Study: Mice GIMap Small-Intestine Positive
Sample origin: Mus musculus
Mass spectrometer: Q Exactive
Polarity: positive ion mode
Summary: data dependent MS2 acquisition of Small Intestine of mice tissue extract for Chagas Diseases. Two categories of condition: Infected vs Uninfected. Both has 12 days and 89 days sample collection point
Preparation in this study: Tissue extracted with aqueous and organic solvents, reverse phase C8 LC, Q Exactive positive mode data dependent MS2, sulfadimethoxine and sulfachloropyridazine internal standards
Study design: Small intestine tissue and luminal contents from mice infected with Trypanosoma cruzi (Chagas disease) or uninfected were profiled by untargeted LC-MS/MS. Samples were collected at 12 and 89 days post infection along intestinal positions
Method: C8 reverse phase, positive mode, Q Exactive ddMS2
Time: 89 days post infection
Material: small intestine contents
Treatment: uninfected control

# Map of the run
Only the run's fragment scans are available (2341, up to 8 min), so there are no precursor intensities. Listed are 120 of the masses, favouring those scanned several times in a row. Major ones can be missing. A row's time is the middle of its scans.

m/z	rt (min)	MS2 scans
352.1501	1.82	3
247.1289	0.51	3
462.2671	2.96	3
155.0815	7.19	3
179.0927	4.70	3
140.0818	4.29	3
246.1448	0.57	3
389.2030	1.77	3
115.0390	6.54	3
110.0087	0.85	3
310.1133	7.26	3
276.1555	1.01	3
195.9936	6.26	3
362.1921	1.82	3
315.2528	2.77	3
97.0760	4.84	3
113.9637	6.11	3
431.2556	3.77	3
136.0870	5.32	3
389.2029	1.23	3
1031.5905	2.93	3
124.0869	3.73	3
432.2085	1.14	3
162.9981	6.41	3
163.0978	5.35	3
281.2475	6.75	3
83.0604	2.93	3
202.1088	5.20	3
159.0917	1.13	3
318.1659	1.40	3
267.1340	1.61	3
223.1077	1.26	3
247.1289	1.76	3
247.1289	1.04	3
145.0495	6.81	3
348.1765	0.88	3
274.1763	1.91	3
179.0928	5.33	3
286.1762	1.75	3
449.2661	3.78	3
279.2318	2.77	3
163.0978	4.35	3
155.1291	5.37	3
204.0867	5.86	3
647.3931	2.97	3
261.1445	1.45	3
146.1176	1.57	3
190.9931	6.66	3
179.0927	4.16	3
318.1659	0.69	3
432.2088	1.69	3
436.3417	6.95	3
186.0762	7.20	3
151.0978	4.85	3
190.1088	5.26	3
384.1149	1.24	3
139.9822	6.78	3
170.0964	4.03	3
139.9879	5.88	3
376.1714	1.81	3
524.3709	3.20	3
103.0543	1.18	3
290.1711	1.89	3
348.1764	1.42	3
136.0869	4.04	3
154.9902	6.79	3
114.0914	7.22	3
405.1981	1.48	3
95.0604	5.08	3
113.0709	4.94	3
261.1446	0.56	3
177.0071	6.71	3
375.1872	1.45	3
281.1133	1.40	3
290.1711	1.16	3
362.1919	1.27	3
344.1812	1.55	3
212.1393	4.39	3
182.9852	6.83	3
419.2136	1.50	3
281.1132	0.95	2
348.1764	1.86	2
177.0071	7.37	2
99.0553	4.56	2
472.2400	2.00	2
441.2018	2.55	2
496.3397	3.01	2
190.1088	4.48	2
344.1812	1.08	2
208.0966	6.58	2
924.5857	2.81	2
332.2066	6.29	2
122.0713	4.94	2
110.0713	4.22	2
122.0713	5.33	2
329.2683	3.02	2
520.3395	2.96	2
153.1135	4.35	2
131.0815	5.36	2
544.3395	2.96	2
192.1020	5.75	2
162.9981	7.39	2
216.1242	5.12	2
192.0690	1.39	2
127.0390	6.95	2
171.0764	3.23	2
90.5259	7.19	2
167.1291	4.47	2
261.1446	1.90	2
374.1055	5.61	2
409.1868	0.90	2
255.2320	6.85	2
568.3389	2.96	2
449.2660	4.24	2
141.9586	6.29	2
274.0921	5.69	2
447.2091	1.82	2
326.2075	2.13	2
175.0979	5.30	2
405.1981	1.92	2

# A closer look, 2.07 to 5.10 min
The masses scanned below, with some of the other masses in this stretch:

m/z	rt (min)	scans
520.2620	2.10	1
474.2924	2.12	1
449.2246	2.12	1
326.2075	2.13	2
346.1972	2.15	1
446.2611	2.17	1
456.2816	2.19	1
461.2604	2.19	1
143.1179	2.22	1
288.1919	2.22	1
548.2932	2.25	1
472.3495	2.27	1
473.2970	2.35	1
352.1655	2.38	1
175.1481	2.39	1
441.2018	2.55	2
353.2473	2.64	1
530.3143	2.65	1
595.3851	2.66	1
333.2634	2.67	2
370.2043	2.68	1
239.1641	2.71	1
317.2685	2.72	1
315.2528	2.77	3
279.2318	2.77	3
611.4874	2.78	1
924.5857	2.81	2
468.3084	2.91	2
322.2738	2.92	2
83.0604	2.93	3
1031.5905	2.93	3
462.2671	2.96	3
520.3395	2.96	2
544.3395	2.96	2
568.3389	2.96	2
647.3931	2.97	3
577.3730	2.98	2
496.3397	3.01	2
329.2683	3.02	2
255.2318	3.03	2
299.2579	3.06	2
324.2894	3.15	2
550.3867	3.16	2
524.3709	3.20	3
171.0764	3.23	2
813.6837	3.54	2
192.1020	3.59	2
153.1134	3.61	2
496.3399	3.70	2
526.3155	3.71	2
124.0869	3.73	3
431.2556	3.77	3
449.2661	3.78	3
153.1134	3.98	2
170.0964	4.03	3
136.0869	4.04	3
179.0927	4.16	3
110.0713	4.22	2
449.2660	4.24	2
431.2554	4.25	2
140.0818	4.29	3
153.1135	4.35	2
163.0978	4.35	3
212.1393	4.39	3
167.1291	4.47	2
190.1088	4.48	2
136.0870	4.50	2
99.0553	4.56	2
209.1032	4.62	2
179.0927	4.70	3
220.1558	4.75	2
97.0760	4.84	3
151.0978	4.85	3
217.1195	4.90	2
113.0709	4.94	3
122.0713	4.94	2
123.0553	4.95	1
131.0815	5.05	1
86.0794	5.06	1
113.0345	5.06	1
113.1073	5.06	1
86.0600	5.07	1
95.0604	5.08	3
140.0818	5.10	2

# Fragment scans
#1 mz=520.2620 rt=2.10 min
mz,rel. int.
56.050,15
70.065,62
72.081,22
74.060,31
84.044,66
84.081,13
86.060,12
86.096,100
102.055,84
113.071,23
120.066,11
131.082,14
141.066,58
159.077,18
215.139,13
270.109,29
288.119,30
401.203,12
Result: Ion C21H38N5O10+, likely [M+H]+ of C21H37N5O10; structure open. Class: Polypeptides.
Structure candidates for C21H37N5O10 [M+H]+, most likely first:
- CC(C)CC(NC(=O)C(CCC(=O)O)NC(=O)C(NC(=O)CN)C(C)O)C(=O)NC(C(=O)O)C(C)O (in silico) (0.14)
- none of these (0.86)
Assigned peaks:
- 56.050 C3H6N+
- 70.065 C4H8N+
- 72.081 C4H10N+
- 74.060 C3H8NO+
- 84.044 C4H6NO+
- 84.081 C5H10N+
- 86.060 C4H8NO+
- 86.096 C5H12N+
- 102.055 C4H8NO2+
- 113.071 C5H9N2O+
- 120.066 C4H10NO3+
- 131.082 C5H11N2O2+
- 141.066 C6H9N2O2+
- 159.077 C6H11N2O3+
- 215.139 C10H19N2O3+
- 270.109 C11H16N3O5+
- 288.119 C11H18N3O6+
- 401.203 C17H29N4O7+

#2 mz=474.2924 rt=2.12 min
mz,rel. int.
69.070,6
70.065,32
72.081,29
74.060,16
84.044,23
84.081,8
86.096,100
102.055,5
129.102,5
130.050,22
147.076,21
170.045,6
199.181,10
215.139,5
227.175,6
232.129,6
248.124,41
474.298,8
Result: Ion C21H40N5O7+, likely [M+H]+ of C21H39N5O7; structure open.
Structure candidates for C21H39N5O7 [M+H]+, most likely first:
- CCC(C)C(N)C(=O)NC(C(=O)NC(C(=O)NC(CCC(N)=O)C(=O)O)C(C)O)C(C)CC (in silico) (0.07)
- CCC(C)C(NC(=O)C(N)CC(C)C)C(=O)NC(C(=O)NC(CCC(N)=O)C(=O)O)C(C)O (in silico) (0.03)
- CCC(C)C(N)C(=O)NC(CC(C)C)C(=O)NC(C(=O)NC(CCC(N)=O)C(=O)O)C(C)O (in silico) (0.03)
- none of these (0.87)
Assigned peaks:
- 69.070 C5H9+
- 70.065 C4H8N+
- 72.081 C4H10N+
- 74.060 C3H8NO+
- 84.044 C4H6NO+
- 84.081 C5H10N+
- 86.096 C5H12N+
- 102.055 C4H8NO2+
- 129.102 C6H13N2O+
- 130.050 C5H8NO3+
- 147.076 C5H11N2O3+
- 170.045 C7H8NO4+
- 199.181 C11H23N2O+
- 215.139 C10H19N2O3+
- 227.175 C12H23N2O2+
- 232.129 C9H18N3O4+
- 248.124 C9H18N3O5+

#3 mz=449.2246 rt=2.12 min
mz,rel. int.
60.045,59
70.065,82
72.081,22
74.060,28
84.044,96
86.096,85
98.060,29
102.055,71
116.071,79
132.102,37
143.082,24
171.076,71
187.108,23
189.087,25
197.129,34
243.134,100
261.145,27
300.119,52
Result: Ion C18H33N4O9+, likely [M+H]+ of C18H32N4O9; structure open.
Structure candidates for C18H32N4O9 [M+H]+, most likely first:
- CC(C)CC(NC(=O)C(CCC(=O)O)NC(=O)C(NC(=O)C(N)CO)C(C)O)C(=O)O (in silico) (0.12)
- CCC(C)C(NC(=O)C(CCC(=O)O)NC(=O)C(NC(=O)C(N)CO)C(C)O)C(=O)O (in silico) (0.03)
- none of these (0.85)
Assigned peaks:
- 60.045 C2H6NO+
- 70.065 C4H8N+
- 72.081 C4H10N+
- 74.060 C3H8NO+
- 84.044 C4H6NO+
- 86.096 C5H12N+
- 98.060 C5H8NO+
- 102.055 C4H8NO2+
- 116.071 C5H10NO2+
- 132.102 C6H14NO2+
- 143.082 C6H11N2O2+
- 171.076 C7H11N2O3+
- 187.108 C8H15N2O3+
- 189.087 C7H13N2O4+
- 197.129 C10H17N2O2+
- 243.134 C11H19N2O4+
- 261.145 C11H21N2O5+
- 300.119 C12H18N3O6+

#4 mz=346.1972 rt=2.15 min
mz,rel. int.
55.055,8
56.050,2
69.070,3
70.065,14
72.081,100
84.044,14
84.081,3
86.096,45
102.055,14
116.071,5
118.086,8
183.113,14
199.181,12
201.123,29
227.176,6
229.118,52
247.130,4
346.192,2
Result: Ion C15H28N3O6+, likely [M+H]+ of C15H27N3O6; structure open.
Assigned peaks:
- 55.055 C4H7+
- 70.065 C4H8N+
- 72.081 C4H10N+
- 84.044 C4H6NO+
- 86.096 C5H12N+
- 102.055 C4H8NO2+
- 116.071 C5H10NO2+
- 118.086 C5H12NO2+
- 183.113 C9H15N2O2+
- 199.181 C11H23N2O+
- 201.123 C9H17N2O3+
- 227.176 C12H23N2O2+
- 229.118 C10H17N2O4+
- 247.130 C10H19N2O5+ (loss of C5H9NO)

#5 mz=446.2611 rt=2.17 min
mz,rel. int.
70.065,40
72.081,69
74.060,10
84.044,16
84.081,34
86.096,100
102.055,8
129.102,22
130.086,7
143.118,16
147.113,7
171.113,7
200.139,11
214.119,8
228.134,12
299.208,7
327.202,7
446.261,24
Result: Composition C19H36N5O7+; not identified further. This ion alone may not settle the call.
Assigned peaks:
- 70.065 C4H8N+
- 72.081 C4H10N+
- 74.060 C3H8NO+
- 84.044 C4H6NO+
- 84.081 C5H10N+
- 86.096 C5H12N+
- 102.055 C4H8NO2+
- 129.102 C6H13N2O+
- 130.086 C6H12NO2+
- 143.118 C7H15N2O+
- 147.113 C6H15N2O2+
- 171.113 C8H15N2O2+
- 200.139 C9H18N3O2+
- 214.119 C9H16N3O3+
- 228.134 C10H18N3O3+
- 299.208 C14H27N4O3+
- 327.202 C15H27N4O4+
- 446.261 precursor

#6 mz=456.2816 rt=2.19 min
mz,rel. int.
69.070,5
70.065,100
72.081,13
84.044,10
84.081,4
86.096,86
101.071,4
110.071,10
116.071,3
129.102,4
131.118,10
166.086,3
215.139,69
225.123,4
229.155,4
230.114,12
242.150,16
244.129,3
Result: Comes out with scan 2, and the two masses fit one molecule, C21H39N5O7, as [M+H]+ there and [M+H-H2O]+ here. That would make the ion C21H38N5O6+.
Assigned peaks:
- 69.070 C5H9+
- 70.065 C4H8N+
- 72.081 C4H10N+
- 84.044 C4H6NO+
- 84.081 C5H10N+
- 86.096 C5H12N+
- 101.071 C4H9N2O+
- 110.071 C5H8N3+
- 131.118 C6H15N2O+
- 215.139 C10H19N2O3+
- 225.123 C11H17N2O3+
- 230.114 C9H16N3O4+
- 242.150 C11H20N3O3+

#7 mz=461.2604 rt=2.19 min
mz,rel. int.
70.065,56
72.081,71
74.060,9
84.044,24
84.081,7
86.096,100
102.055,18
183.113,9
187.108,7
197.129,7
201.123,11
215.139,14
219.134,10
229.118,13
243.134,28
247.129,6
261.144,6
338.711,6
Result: Ion C20H37N4O8+, likely [M+H]+ of C20H36N4O8; structure open.
Assigned peaks:
- 70.065 C4H8N+
- 72.081 C4H10N+
- 74.060 C3H8NO+
- 84.044 C4H6NO+
- 84.081 C5H10N+
- 86.096 C5H12N+
- 102.055 C4H8NO2+
- 183.113 C9H15N2O2+
- 187.108 C8H15N2O3+
- 197.129 C10H17N2O2+
- 201.123 C9H17N2O3+
- 215.139 C10H19N2O3+
- 219.134 C9H19N2O4+
- 229.118 C10H17N2O4+
- 243.134 C11H19N2O4+
- 247.129 C10H19N2O5+
- 261.144 C11H21N2O5+

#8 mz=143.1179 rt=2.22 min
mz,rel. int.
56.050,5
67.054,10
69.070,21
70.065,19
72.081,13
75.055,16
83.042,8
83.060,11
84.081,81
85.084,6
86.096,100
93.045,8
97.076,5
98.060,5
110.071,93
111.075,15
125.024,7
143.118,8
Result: Composition C7H15N2O+; not identified further.
Assigned peaks:
- 56.050 C3H6N+ (loss of C4H9NO)
- 67.054 C5H7+ (loss of C2H8N2O)
- 69.070 C5H9+ (loss of C2H6N2O)
- 70.065 C4H8N+ (loss of C3H7NO)
- 72.081 C4H10N+ (loss of C3H5NO)
- 75.055 C2H7N2O+ (loss of C5H8)
- 83.060 C4H7N2+ (loss of C3H8O)
- 84.081 C5H10N+ (loss of C2H5NO)
- 86.096 C5H12N+ (loss of C2H3NO)
- 97.076 C5H9N2+ (loss of C2H6O)
- 98.060 C5H8NO+ (loss of C2H7N)
- 143.118 precursor

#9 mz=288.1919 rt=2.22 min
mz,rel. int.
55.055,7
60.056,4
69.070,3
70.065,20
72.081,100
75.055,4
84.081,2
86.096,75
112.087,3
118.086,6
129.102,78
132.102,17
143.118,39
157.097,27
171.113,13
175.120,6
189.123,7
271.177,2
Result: Ion C13H26N3O4+, likely [M+H]+ of C13H25N3O4; structure open.
Structure candidates for C13H25N3O4 [M+H]+, most likely first:
- Val-Gly-Ile, CCC(C)C(NC(=O)CNC(=O)C(N)C(C)C)C(=O)O (0.36)
- Val-Gly-Leu, CC(C)CC(NC(=O)CNC(=O)C(N)C(C)C)C(=O)O (0.09)
- none of these (0.55)
Assigned peaks:
- 55.055 C4H7+
- 70.065 C4H8N+
- 72.081 C4H10N+
- 75.055 C2H7N2O+
- 86.096 C5H12N+
- 118.086 C5H12NO2+
- 129.102 C6H13N2O+
- 132.102 C6H14NO2+
- 143.118 C7H15N2O+
- 157.097 C7H13N2O2+
- 171.113 C8H15N2O2+
- 189.123 C8H17N2O3+ (loss of C5H9NO)

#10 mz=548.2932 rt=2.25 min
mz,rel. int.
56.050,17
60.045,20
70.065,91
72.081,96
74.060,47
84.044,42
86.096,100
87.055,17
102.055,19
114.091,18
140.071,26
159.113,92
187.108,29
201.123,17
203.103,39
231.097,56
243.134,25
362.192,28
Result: Ion C23H42N5O10+, likely [M+H]+ of C23H41N5O10; structure open.
Structure candidates for C23H41N5O10 [M+H]+, most likely first:
- CC(C)CC(NC(=O)C(NC(=O)C(N)CO)C(C)C)C(=O)NC(CCC(=O)O)C(=O)NC(C(=O)O)C(C)O (in silico) (0.12)
- none of these (0.88)
Assigned peaks:
- 56.050 C3H6N+
- 60.045 C2H6NO+
- 70.065 C4H8N+
- 72.081 C4H10N+
- 74.060 C3H8NO+
- 84.044 C4H6NO+
- 86.096 C5H12N+
- 87.055 C3H7N2O+
- 102.055 C4H8NO2+
- 114.091 C6H12NO+
- 140.071 C7H10NO2+
- 159.113 C7H15N2O2+
- 187.108 C8H15N2O3+
- 201.123 C9H17N2O3+
- 203.103 C8H15N2O4+
- 231.097 C9H15N2O5+
- 243.134 C11H19N2O4+
- 362.192 C15H28N3O7+

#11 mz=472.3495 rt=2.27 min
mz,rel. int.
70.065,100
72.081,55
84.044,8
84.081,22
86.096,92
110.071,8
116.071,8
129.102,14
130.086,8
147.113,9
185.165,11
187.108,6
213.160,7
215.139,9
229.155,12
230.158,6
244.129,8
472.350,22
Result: Ion C23H46N5O5+, likely [M+H]+ of C23H45N5O5; structure open.
Assigned peaks:
- 70.065 C4H8N+
- 72.081 C4H10N+
- 84.044 C4H6NO+
- 84.081 C5H10N+
- 86.096 C5H12N+
- 110.071 C5H8N3+
- 116.071 C5H10NO2+
- 129.102 C6H13N2O+
- 130.086 C6H12NO2+
- 147.113 C6H15N2O2+
- 185.165 C10H21N2O+
- 187.108 C8H15N2O3+
- 213.160 C11H21N2O2+
- 215.139 C10H19N2O3+
- 229.155 C11H21N2O3+
- 244.129 C10H18N3O4+
- 472.350 precursor

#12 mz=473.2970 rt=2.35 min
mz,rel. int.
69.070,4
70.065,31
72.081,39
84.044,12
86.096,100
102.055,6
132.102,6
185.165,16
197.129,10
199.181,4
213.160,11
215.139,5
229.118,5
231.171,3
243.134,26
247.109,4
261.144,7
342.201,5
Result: Ion C22H41N4O7+, likely [M+H]+ of C22H40N4O7; structure open.
Assigned peaks:
- 69.070 C5H9+
- 70.065 C4H8N+
- 72.081 C4H10N+
- 84.044 C4H6NO+
- 86.096 C5H12N+
- 102.055 C4H8NO2+
- 132.102 C6H14NO2+
- 185.165 C10H21N2O+
- 197.129 C10H17N2O2+
- 213.160 C11H21N2O2+
- 215.139 C10H19N2O3+
- 229.118 C10H17N2O4+
- 243.134 C11H19N2O4+
- 261.144 C11H21N2O5+
- 342.201 C16H28N3O5+

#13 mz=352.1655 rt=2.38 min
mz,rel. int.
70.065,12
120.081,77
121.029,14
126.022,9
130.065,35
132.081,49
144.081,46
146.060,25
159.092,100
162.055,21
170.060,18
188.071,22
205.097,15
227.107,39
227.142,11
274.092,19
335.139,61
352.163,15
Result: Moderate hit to Trp-Phe, C(c1ccccc1)C(NC(=O)C(N)Cc1c[nH]c2ccccc12)C(=O)O; C20H21N3O3 as [M+H]+. The formula is firmer than the structure.
Assigned peaks:
- 120.081 C8H10N+
- 130.065 C9H8N+
- 132.081 C9H10N+
- 144.081 C10H10N+
- 146.060 C9H8NO+
- 159.092 C10H11N2+
- 170.060 C11H8NO+
- 188.071 C11H10NO2+
- 335.139 C20H19N2O3+ (loss of NH3)
- 352.163 precursor

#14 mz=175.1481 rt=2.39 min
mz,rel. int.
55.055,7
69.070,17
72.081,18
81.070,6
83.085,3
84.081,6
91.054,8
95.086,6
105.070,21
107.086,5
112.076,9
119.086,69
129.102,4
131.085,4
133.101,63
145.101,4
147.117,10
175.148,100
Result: Composition C13H19+; not identified further.
Assigned peaks:
- 55.055 C4H7+
- 69.070 C5H9+
- 81.070 C6H9+ (loss of C7H10)
- 83.085 C6H11+ (loss of C7H8)
- 91.054 C7H7+ (loss of C6H12)
- 95.086 C7H11+ (loss of C6H8)
- 105.070 C8H9+ (loss of C5H10)
- 107.086 C8H11+ (loss of C5H8)
- 119.086 C9H11+ (loss of C4H8)
- 131.085 C10H11+ (loss of C3H8)
- 133.101 C10H13+ (loss of C3H6)
- 145.101 C11H13+ (loss of C2H6)
- 147.117 C11H15+ (loss of C2H4)
- 175.148 precursor

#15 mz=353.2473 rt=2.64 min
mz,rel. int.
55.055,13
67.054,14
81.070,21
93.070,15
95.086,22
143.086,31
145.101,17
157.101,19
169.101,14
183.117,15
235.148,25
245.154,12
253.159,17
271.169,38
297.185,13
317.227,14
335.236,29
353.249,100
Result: Precursor ion composition C24H33O2+; no structure assigned.
Assigned peaks:
- 55.055 C4H7+
- 67.054 C5H7+
- 81.070 C6H9+
- 93.070 C7H9+
- 95.086 C7H11+
- 143.086 C11H11+
- 145.101 C11H13+
- 157.101 C12H13+
- 169.101 C13H13+
- 183.117 C14H15+
- 235.148 C18H19+
- 245.154 C16H21O2+
- 253.159 C18H21O+
- 271.169 C18H23O2+ (loss of C6H10)
- 297.185 C20H25O2+ (loss of C4H8)
- 317.227 C24H29+ (loss of 2 H2O)
- 335.236 C24H31O+ (loss of H2O)
- 353.249 precursor

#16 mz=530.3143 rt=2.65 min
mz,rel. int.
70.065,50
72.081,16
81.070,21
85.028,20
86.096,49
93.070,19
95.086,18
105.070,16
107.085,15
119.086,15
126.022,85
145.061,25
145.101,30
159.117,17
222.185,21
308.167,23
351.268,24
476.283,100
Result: Ion C27H48NO7S+, likely [M+H]+ of C27H47NO7S; structure open. Class: Steroids and steroid derivatives.
Structure candidates for C27H47NO7S [M+H]+, most likely first:
- CC(CCCC(=O)NCCS(=O)(=O)O)C1CCC2C3C(O)CC4CC(O)CCC4(C)C3CC(O)C12C (in silico) (0.15)
- CCC12C(O)CC3C(C(O)CC4CC(O)CCC43C)C1CCC2C(C)CCC(=O)NCCS(=O)(=O)O (0.03)
- none of these (0.82)
Assigned peaks:
- 70.065 C4H8N+
- 72.081 C4H10N+
- 81.070 C6H9+
- 85.028 C4H5O2+
- 86.096 C5H12N+
- 93.070 C7H9+
- 95.086 C7H11+
- 105.070 C8H9+
- 107.085 C8H11+
- 119.086 C9H11+
- 126.022 C2H8NO3S+
- 145.101 C11H13+
- 159.117 C12H15+
- 222.185 C14H24NO+
- 308.167 C17H26NO2S+
- 351.268 C25H35O+
- 476.283 C27H42NO4S+ (loss of 3 H2O)

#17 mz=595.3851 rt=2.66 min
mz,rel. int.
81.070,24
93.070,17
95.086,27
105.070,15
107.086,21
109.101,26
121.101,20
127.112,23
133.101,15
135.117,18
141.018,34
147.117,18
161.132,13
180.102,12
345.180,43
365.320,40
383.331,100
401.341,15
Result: Composition C33H55O9+; not identified further. Class: Steroids and steroid derivatives.
Assigned peaks:
- 81.070 C6H9+
- 93.070 C7H9+
- 95.086 C7H11+
- 105.070 C8H9+
- 107.086 C8H11+
- 109.101 C8H13+
- 121.101 C9H13+
- 127.112 C8H15O+
- 133.101 C10H13+
- 135.117 C10H15+
- 141.018 C6H5O4+
- 147.117 C11H15+
- 161.132 C12H17+
- 365.320 C27H41+
- 383.331 C27H43O+
- 401.341 C27H45O2+

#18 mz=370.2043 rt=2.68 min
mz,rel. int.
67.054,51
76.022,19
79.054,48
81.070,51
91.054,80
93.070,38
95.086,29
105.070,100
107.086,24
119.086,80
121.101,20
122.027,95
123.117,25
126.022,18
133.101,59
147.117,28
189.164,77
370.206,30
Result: Ion C19H32NO4S+, likely [M+H]+ of C19H31NO4S; structure open.
Structure candidates for C19H31NO4S [M+H]+, most likely first:
- CCCCCCCC=CC=CC=CC(CC(=O)O)SCC(N)C(=O)O (in silico) (0.14)
- none of these (0.86)
Assigned peaks:
- 67.054 C5H7+
- 76.022 C2H6NS+
- 79.054 C6H7+
- 81.070 C6H9+
- 91.054 C7H7+
- 93.070 C7H9+
- 95.086 C7H11+
- 105.070 C8H9+
- 107.086 C8H11+
- 119.086 C9H11+
- 121.101 C9H13+
- 122.027 C3H8NO2S+
- 123.117 C9H15+
- 126.022 C2H8NO3S+
- 133.101 C10H13+
- 147.117 C11H15+
- 189.164 C14H21+
- 370.206 precursor

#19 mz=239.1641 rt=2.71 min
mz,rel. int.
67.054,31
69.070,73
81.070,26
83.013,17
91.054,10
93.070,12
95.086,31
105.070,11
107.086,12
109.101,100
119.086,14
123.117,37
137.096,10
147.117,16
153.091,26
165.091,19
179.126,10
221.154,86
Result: Composition C14H23O3+; not identified further.
Assigned peaks:
- 67.054 C5H7+
- 69.070 C5H9+
- 81.070 C6H9+
- 83.013 C4H3O2+
- 91.054 C7H7+
- 93.070 C7H9+
- 95.086 C7H11+
- 105.070 C8H9+
- 107.086 C8H11+
- 109.101 C8H13+
- 119.086 C9H11+
- 123.117 C9H15+
- 137.096 C9H13O+
- 147.117 C11H15+ (loss of C3H8O3)
- 153.091 C9H13O2+ (loss of C5H10O)
- 165.091 C10H13O2+ (loss of C4H10O)
- 221.154 C14H21O2+ (loss of H2O)

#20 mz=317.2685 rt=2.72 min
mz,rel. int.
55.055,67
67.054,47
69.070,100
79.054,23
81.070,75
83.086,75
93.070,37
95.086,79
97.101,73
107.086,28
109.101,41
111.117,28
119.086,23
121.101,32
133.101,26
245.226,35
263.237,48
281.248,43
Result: Formula C18H36O4, ion [M+H]+. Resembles 9,10-Dihydroxystearic acid (CCCCCCCCC(O)C(O)CCCCCCCC(=O)O) but not peak for peak; possibly an isomer. The spectrum does not place double bonds or branches.
Assigned peaks:
- 55.055 C4H7+
- 67.054 C5H7+
- 69.070 C5H9+
- 81.070 C6H9+
- 83.086 C6H11+
- 95.086 C7H11+
- 97.101 C7H13+
- 109.101 C8H13+
- 263.237 C18H31O+ (loss of 3 H2O)

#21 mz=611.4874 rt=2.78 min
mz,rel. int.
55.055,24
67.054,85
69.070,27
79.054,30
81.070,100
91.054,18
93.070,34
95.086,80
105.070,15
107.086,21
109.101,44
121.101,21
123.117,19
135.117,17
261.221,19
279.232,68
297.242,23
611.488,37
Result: Ion formula probably C36H67O7+.
Structure candidates for C36H68O8 [M+H-H2O]+, most likely first:
- CCCCCC=CCC(O)C(O)CCCCCCCC(=O)OC(CCCCCCCC(=O)O)C(O)CCCCCCCCO (in silico) (0.07)
- CCCCCC=CCC(O)C(O)CCCCCCCC(=O)OC(CCCCCCCC(=O)O)C(O)CC(O)CCCCCC (in silico) (0.06)
- none of these (0.87)
Assigned peaks:
- 55.055 C4H7+
- 67.054 C5H7+
- 69.070 C5H9+
- 79.054 C6H7+
- 81.070 C6H9+
- 91.054 C7H7+
- 93.070 C7H9+
- 95.086 C7H11+
- 105.070 C8H9+
- 107.086 C8H11+
- 109.101 C8H13+
- 121.101 C9H13+
- 123.117 C9H15+
- 135.117 C10H15+
- 261.221 C18H29O+
- 279.232 C18H31O2+
- 297.242 C18H33O3+
- 611.488 precursor

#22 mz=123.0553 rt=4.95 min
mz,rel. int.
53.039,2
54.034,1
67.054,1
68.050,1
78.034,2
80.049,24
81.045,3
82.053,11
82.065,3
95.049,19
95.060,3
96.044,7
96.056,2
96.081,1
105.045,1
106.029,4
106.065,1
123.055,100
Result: [M+H]+ of C6H6N2O, probably Nicotinamide, NC(=O)c1cccnc1.
Structure candidates for C6H6N2O [M+H]+, most likely first:
- Nicotinamide, NC(=O)c1cccnc1 (0.86)
- none of these (0.14)
Assigned peaks:
- 53.039 C4H5+ (loss of C2H2N2O)
- 54.034 C3H4N+ (loss of C3H3NO)
- 67.054 C5H7+ (loss of CN2O)
- 68.050 C4H6N+ (loss of C2HNO)
- 78.034 C5H4N+ (loss of CH3NO)
- 80.049 C5H6N+ (loss of HNCO)
- 81.045 C4H5N2+ (loss of C2H2O)
- 95.060 C5H7N2+ (loss of CO)
- 96.044 C5H6NO+ (loss of HCN)
- 106.029 C6H4NO+ (loss of NH3)
- 123.055 precursor

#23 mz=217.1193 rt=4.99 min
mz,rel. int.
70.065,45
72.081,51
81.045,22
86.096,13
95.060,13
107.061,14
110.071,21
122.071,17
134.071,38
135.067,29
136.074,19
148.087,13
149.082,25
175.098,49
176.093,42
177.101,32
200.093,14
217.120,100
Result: Ion formula probably C10H13N6+.
Assigned peaks:
- 70.065 C4H8N+
- 72.081 C4H10N+
- 81.045 C4H5N2+
- 95.060 C5H7N2+
- 107.061 C6H7N2+
- 110.071 C5H8N3+
- 122.071 C6H8N3+ (loss of C4H5N3)
- 134.071 C7H8N3+ (loss of C3H5N3)
- 135.067 C6H7N4+ (loss of C4H6N2)
- 136.074 C6H8N4+•
- 148.087 C8H10N3+ (loss of C2H3N3)
- 149.082 C7H9N4+ (loss of C3H4N2)
- 175.098 C9H11N4+ (loss of CH2N2)
- 176.093 C8H10N5+ (loss of C2H3N)
- 177.101 C8H11N5+•
- 200.093 C10H10N5+ (loss of NH3)
- 217.120 precursor

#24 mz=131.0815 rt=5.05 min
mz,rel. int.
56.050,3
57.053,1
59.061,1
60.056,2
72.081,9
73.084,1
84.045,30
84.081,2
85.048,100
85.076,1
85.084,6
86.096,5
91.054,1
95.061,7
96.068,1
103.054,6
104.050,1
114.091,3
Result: Ion C5H11N2O2+, likely [M+H]+ of C5H10N2O2; structure open. Some main peaks are unassigned, so the spectrum may be mixed.

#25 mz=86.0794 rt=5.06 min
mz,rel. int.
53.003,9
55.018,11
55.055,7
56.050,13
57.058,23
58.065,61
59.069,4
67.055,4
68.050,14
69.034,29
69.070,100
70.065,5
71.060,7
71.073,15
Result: Ion formula probably C4H9N2+. The selected precursor is its M+1 isotope peak.

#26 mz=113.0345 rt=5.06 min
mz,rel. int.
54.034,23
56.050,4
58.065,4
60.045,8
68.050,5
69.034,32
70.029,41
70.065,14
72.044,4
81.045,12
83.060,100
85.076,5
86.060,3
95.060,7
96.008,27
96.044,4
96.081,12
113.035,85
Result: Composition C4H5N2O2+; not identified further.

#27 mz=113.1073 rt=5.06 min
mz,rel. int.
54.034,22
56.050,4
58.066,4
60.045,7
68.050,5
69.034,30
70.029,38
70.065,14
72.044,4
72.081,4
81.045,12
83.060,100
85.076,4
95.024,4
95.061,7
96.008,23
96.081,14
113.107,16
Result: Ion C6H13N2+, likely [M+H]+ of C6H12N2; structure open.
Assigned peaks:
- 54.034 C3H4N+ (loss of C3H9N)
- 68.050 C4H6N+ (loss of C2H7N)
- 70.065 C4H8N+ (loss of C2H5N)
- 83.060 C4H7N2+ (loss of C2H6)
- 96.081 C6H10N+ (loss of NH3)
- 113.107 precursor

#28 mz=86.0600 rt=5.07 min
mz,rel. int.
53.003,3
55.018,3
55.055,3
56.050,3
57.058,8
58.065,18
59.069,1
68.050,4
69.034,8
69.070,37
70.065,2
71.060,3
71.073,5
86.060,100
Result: Ion C4H8NO+, likely [M+H]+ of C4H7NO; structure open.

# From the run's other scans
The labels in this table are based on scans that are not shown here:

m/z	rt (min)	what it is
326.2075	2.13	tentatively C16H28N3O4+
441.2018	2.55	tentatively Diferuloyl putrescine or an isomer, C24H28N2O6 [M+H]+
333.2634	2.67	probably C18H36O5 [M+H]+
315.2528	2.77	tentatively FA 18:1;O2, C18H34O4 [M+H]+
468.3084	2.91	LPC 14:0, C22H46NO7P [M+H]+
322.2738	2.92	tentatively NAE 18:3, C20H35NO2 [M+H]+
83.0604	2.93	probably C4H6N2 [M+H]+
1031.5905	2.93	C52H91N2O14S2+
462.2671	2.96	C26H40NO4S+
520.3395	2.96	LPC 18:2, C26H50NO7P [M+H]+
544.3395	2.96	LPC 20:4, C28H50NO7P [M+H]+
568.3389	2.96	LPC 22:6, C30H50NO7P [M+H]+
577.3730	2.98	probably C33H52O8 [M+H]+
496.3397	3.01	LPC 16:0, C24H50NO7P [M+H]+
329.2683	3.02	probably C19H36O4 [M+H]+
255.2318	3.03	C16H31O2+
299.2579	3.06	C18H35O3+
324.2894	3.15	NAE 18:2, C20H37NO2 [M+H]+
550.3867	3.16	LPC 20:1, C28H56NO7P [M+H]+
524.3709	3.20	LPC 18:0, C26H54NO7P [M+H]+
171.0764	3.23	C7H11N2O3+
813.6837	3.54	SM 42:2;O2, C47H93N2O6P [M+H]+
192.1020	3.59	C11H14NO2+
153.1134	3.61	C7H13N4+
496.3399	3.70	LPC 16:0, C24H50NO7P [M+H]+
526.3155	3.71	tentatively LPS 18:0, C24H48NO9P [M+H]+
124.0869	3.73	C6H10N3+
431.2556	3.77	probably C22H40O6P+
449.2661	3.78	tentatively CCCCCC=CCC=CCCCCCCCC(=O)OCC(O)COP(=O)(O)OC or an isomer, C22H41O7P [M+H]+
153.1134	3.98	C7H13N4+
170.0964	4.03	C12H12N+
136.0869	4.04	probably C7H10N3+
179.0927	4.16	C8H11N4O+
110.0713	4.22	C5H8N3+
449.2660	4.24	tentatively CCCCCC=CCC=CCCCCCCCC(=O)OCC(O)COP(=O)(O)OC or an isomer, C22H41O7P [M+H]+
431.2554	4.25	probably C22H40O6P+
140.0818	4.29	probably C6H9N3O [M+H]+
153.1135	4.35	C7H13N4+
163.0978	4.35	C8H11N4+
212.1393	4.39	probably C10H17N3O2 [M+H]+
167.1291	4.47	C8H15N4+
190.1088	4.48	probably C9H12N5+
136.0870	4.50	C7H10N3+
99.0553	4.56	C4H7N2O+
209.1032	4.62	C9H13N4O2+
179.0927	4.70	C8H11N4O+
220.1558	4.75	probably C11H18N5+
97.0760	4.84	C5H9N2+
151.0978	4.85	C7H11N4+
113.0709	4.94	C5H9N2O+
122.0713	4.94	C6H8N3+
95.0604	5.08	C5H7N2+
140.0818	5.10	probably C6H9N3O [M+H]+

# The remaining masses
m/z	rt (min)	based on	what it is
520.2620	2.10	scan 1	probably C21H37N5O10 [M+H]+
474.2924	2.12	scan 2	probably C21H39N5O7 [M+H]+
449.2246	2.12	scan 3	probably C18H32N4O9 [M+H]+
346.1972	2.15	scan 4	probably C15H27N3O6 [M+H]+
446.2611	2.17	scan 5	probably C19H36N5O7+
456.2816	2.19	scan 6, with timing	probably [M+H-H2O]+ of the molecule that gives 474.2924 (C21H39N5O7)
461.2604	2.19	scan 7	probably C20H36N4O8 [M+H]+
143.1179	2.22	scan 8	C7H15N2O+
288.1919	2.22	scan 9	probably C13H25N3O4 [M+H]+
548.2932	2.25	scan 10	probably C23H41N5O10 [M+H]+
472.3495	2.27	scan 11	probably C23H45N5O5 [M+H]+
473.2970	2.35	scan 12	probably C22H40N4O7 [M+H]+
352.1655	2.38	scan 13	tentatively Trp-Phe or an isomer, C20H21N3O3 [M+H]+
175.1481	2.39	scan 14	C13H19+
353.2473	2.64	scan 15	C24H33O2+
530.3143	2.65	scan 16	probably C27H47NO7S [M+H]+
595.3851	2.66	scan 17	C33H55O9+
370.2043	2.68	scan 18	probably C19H31NO4S [M+H]+
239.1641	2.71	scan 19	C14H23O3+
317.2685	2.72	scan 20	tentatively 9,10-Dihydroxystearic acid or an isomer, C18H36O4 [M+H]+
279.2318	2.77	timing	probably [M+H-2H2O]+ of the molecule that gives 315.2528 (tentatively FA 18:1;O2)
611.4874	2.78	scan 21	tentatively C36H67O7+
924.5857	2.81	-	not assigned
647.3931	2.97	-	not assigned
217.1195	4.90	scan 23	tentatively C10H13N6+
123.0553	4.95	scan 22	likely Nicotinamide, C6H6N2O [M+H]+
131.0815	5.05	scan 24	probably C5H10N2O2 [M+H]+ (the spectrum may be mixed)
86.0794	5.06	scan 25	perhaps an isotope peak of C4H9N2+
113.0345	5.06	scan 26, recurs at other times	probably C4H5N2O2+ (perhaps background, or a peak's tail)
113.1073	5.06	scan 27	probably C6H12N2 [M+H]+
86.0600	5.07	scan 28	probably C4H7NO [M+H]+

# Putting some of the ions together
- At 2.12 min, 2 masses probably come from one molecule, C21H39N5O7: 474.2924 [M+H]+ and 456.2816 [M+H-H2O]+.
- At 2.77 min, 2 masses probably come from one molecule, tentatively FA 18:1;O2 (C18H34O4): 315.2528 [M+H]+ and 279.2318 [M+H-2H2O]+.